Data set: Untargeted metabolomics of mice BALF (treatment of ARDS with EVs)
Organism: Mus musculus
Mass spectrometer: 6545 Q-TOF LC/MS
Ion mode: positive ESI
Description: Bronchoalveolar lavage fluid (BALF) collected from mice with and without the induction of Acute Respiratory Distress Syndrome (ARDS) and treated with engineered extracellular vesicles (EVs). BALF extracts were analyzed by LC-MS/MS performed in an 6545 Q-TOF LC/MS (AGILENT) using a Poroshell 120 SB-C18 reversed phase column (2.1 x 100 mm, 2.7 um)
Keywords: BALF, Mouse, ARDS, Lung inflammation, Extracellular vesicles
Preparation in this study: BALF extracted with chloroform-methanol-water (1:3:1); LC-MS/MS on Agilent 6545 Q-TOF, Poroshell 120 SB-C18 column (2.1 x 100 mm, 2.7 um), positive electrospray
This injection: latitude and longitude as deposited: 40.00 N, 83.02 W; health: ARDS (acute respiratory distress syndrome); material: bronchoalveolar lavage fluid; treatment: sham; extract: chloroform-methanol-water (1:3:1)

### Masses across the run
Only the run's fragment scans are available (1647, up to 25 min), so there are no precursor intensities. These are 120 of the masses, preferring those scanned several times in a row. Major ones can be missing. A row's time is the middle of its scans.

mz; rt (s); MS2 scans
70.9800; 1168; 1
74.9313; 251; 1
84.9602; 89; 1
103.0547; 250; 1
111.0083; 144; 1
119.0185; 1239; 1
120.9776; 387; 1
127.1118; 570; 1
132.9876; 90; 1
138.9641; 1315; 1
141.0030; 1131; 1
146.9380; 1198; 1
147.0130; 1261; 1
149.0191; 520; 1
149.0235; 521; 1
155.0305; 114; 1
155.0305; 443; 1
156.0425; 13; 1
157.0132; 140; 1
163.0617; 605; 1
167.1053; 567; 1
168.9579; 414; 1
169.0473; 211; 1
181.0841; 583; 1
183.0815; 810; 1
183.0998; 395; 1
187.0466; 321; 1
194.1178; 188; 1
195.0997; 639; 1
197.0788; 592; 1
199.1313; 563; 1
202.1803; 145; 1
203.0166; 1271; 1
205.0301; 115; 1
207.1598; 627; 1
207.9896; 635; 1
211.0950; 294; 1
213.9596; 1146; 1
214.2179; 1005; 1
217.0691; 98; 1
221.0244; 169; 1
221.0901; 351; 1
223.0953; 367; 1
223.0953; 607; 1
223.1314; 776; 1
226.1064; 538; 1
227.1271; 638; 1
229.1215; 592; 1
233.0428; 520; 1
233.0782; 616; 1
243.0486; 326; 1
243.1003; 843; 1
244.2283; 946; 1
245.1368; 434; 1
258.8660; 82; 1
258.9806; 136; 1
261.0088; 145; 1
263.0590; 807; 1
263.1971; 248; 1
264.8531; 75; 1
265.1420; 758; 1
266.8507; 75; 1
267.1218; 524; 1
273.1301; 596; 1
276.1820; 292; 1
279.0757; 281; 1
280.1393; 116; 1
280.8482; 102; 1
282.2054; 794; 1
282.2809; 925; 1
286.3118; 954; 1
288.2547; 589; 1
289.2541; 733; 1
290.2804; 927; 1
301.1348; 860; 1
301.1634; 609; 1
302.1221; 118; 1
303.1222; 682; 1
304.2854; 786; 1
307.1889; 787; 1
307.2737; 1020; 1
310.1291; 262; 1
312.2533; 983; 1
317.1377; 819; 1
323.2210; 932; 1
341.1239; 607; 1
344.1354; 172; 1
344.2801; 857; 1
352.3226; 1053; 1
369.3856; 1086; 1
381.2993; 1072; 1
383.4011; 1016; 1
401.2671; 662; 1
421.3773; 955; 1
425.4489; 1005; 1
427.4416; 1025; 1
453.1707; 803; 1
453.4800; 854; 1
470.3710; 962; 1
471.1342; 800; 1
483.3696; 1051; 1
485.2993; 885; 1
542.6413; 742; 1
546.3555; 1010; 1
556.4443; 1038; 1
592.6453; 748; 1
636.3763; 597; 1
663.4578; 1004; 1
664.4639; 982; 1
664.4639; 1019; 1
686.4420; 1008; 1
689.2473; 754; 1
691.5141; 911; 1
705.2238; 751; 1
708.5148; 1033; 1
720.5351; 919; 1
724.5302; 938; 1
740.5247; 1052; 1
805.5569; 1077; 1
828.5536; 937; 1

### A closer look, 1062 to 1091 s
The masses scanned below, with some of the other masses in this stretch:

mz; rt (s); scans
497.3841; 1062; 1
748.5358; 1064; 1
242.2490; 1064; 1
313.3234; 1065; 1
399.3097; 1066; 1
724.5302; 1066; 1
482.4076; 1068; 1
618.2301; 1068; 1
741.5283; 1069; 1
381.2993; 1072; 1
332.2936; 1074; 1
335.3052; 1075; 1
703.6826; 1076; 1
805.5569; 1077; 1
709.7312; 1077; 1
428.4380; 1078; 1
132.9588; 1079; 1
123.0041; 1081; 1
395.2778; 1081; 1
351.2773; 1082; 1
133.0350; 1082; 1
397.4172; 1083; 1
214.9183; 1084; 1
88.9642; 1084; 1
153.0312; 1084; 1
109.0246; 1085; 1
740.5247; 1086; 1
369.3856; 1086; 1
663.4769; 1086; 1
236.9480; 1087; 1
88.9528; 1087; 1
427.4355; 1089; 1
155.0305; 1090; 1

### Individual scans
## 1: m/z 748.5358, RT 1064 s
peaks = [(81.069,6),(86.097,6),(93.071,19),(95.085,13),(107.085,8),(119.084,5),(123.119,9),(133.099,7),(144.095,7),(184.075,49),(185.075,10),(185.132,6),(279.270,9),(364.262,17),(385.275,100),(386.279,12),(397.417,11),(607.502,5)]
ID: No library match. Formula: undetermined.

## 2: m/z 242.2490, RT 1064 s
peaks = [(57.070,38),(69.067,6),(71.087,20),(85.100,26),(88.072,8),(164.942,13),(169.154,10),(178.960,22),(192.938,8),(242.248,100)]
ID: Best ion formula, uncertain: C15H32NO+. This scan alone may not settle the call.

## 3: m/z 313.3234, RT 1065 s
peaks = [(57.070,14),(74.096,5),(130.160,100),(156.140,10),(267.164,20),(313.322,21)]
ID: Likely formula C19H40N2O ([M+H]+, ion C19H41N2O+). Estimated probability 0.97. Class: Organic carbonic acids and derivatives.
Chance of each structure for C19H40N2O [M+H]+: 28% 1,1-dibutyl-3-decylurea, CCCCCCCCCCNC(=O)N(CCCC)CCCC | 72% not listed
Assigned peaks: m/z 57.070 C4H9+ | m/z 74.096 C4H12N+ | m/z 130.160 C8H20N+ loss of C11H21NO | m/z 156.140 C9H18NO+ loss of C10H23N | m/z 313.322 precursor

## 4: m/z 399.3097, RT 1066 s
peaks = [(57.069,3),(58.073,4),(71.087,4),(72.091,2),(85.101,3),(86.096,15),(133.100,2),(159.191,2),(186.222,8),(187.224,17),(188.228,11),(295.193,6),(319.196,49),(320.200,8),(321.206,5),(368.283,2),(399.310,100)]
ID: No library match. Formula: undetermined.

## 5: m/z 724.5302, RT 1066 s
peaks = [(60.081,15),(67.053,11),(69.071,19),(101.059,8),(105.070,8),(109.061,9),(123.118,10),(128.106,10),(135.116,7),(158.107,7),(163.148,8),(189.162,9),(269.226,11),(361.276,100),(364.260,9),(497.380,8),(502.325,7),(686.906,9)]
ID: Likely formula C41H74NO7P ([M+H]+, ion C41H75NO7P+). Estimated probability 0.96. Class: Glycerophospholipids.
Assigned peaks: m/z 60.081 C3H10N+ | m/z 69.071 C5H9+ | m/z 101.059 C5H9O2+ | m/z 105.070 C8H9+ | m/z 123.118 C9H15+ | m/z 128.106 C7H14NO+ | m/z 135.116 C10H15+ | m/z 163.148 C12H19+ | m/z 269.226 C20H29+ | m/z 364.260 C18H39NO4P+

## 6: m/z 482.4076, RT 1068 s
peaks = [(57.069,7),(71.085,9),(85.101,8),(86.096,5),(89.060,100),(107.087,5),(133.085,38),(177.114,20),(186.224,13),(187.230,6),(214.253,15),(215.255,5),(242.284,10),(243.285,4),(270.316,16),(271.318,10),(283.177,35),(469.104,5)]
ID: Likely formula C25H52O7 ([M+NH4]+, ion C25H56NO7+). Estimated probability 0.82. Class: Organooxygen compounds. This scan alone may not settle the call.
Chance of each structure for C25H52O7 [M+NH4]+: 22% CCCCCCCCCCCCCOCCOCCOCCOCCOCCOCCO | 6% CCCCCCCCCCCC(C)OCCOCCOCCOCCOCCOCCO (in silico) | 72% not listed
Assigned peaks: m/z 57.069 C4H9+ | m/z 71.085 C5H11+ | m/z 85.101 C6H13+ | m/z 214.253 C14H32N+ | m/z 242.284 C16H36N+ | m/z 270.316 C18H40N+ | m/z 283.177 C12H27O7+ loss of C13H29N

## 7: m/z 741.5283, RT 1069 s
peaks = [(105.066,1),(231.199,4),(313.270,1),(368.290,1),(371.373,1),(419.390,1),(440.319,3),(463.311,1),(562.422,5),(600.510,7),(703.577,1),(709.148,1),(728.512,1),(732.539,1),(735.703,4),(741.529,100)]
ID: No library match. Formula: undetermined. Neutral losses: C2H8NO4P to 600.510.

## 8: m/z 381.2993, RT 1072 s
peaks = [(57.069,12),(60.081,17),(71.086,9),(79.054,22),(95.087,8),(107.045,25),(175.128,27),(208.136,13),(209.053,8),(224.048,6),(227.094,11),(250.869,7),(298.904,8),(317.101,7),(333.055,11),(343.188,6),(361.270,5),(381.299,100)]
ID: Composition C21H42NaO4+; not identified further. Another ion of the same compound would help confirm this.

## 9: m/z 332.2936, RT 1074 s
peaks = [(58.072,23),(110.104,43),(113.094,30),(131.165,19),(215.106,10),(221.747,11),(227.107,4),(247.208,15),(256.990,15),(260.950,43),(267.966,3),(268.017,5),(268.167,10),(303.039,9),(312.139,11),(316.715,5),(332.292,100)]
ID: Composition C20H39NNaO+; not identified further. Another ion of the same compound would help confirm this. Some main peaks are unassigned, so the spectrum may be mixed.

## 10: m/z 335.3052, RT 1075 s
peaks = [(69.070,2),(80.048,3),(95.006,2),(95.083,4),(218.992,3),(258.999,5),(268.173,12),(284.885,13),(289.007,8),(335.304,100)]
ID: Composition C19H40N2NaO+; not identified further. Another ion of the same compound would help confirm this.

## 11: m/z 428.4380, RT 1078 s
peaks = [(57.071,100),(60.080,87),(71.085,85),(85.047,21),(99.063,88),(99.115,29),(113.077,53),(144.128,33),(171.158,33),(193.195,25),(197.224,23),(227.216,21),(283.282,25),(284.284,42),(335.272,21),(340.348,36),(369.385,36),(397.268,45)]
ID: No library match. Formula: undetermined.

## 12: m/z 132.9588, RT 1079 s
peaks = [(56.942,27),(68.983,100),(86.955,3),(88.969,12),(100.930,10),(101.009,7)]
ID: Likely inorganic or metal-containing ion. Estimated probability 0.80.

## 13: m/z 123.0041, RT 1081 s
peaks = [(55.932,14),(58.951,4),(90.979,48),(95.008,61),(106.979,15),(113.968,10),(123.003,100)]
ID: Likely inorganic or metal-containing ion. This scan alone may not settle the call. Estimated probability 0.78.

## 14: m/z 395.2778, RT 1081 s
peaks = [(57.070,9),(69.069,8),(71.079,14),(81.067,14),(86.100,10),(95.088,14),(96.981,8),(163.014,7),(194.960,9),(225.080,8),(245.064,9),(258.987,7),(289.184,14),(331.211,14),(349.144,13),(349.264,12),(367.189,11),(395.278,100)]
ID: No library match. Formula: undetermined.

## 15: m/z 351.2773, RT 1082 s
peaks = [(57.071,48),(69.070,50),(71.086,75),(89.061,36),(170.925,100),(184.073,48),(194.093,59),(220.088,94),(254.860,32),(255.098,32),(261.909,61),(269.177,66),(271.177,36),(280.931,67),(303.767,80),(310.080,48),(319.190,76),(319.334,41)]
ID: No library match. Formula: undetermined.

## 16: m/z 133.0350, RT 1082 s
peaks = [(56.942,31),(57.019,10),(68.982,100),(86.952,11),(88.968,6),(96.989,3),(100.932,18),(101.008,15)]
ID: Probably not a sample metabolite as such: magnesium adduct ion, MgC3H9O4+. Estimated probability 0.74.

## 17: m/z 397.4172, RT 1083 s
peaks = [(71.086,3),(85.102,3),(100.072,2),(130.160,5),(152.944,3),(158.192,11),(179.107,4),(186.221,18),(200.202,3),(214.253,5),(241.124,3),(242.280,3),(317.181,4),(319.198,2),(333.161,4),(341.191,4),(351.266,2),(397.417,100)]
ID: Composition C25H53N2O+; not identified further. This scan alone may not settle the call.

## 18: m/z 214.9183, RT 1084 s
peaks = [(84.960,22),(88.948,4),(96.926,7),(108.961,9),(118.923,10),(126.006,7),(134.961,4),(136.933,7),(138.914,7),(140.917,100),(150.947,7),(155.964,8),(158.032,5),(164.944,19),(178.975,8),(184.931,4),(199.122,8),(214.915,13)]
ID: Likely inorganic or metal-containing ion. Estimated probability 0.65.

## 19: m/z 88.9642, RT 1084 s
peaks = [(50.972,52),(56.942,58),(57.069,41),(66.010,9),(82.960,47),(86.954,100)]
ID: Likely inorganic or metal-containing ion. Estimated probability 0.65.

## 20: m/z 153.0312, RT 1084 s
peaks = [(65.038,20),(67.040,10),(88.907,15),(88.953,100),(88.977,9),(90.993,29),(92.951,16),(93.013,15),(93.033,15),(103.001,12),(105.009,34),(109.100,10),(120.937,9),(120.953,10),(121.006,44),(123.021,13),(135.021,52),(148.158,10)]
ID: Best ion formula, uncertain: C4H10O4P+. Some main peaks are unassigned, so the spectrum may be mixed.

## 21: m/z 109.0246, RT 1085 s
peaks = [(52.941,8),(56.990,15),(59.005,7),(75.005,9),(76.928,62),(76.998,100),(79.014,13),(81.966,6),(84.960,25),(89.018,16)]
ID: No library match. Formula: undetermined. Neutral losses: HF to 89.018, CH2O to 79.014, CH4O to 76.998.

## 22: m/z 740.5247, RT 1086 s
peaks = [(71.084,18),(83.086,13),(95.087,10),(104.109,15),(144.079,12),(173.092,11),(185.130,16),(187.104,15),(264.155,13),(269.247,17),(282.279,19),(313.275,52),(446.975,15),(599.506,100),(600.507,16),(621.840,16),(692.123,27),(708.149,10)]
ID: Level 3: PE 36:4 | C41H74NO8P | [M+H]+.
Assigned peaks: m/z 83.086 C6H11+ | m/z 269.247 C17H33O2+ | m/z 282.279 C18H36NO+ | m/z 313.275 C19H37O3+ | m/z 599.506 C39H67O4+ loss of C2H8NO4P

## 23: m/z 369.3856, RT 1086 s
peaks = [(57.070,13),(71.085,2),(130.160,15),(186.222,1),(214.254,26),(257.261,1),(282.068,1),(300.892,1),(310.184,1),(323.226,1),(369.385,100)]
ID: Best ion formula, uncertain: C23H49N2O+. This scan alone may not settle the call. Estimated probability 0.84.
Assigned peaks: m/z 57.070 C4H9+ | m/z 186.222 C12H28N+ loss of C11H21NO | m/z 214.254 C14H32N+ loss of C9H17NO | m/z 369.385 precursor

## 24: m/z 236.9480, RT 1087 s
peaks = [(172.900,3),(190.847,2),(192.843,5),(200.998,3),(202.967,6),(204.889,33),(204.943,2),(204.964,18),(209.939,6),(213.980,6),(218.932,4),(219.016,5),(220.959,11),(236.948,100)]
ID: Likely inorganic or metal-containing ion. Estimated probability 0.65.

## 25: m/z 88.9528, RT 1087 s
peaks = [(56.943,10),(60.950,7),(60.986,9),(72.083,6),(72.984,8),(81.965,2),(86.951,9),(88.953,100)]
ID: Likely inorganic or metal-containing ion. Estimated probability 0.80.

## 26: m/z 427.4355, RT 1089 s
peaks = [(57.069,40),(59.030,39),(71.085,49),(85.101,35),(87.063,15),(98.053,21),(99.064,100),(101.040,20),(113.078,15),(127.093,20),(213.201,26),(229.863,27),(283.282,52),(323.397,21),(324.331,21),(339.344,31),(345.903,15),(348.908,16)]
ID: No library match. Formula: undetermined.

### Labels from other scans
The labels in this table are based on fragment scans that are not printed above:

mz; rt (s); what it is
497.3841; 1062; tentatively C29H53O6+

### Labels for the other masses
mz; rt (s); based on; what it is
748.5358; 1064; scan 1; no label
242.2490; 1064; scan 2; tentatively C15H32NO+
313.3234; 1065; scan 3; probably C19H40N2O [M+H]+
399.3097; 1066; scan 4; no label
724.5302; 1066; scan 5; probably C41H74NO7P [M+H]+
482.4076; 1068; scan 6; probably C25H52O7 [M+NH4]+
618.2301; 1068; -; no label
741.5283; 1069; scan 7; no label
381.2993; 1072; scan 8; probably C21H42NaO4+
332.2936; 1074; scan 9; probably C20H39NNaO+ (the spectrum may be mixed)
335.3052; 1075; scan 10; probably C19H40N2NaO+
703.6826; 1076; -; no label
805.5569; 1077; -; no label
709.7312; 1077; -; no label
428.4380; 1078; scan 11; no label
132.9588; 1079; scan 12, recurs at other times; probably an inorganic or metal-containing ion (perhaps background, or a peak's tail)
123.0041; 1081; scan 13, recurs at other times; probably an inorganic or metal-containing ion (perhaps background, or a peak's tail)
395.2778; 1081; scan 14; no label
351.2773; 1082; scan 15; no label
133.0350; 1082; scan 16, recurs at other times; probably a magnesium adduct ion (perhaps background, or a peak's tail)
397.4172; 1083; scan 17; probably C25H53N2O+
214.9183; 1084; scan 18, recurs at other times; probably an inorganic or metal-containing ion (perhaps background, or a peak's tail)
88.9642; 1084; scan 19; probably an inorganic or metal-containing ion
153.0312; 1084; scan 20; tentatively C4H10O4P+ (the spectrum may be mixed)
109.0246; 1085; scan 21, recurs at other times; no label (perhaps background, or a peak's tail)
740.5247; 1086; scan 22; PE 36:4, C41H74NO8P [M+H]+
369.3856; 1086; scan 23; tentatively C23H49N2O+
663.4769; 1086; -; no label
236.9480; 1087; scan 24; probably an inorganic or metal-containing ion
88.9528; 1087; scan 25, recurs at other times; probably an inorganic or metal-containing ion (perhaps background, or a peak's tail)
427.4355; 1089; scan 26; no label
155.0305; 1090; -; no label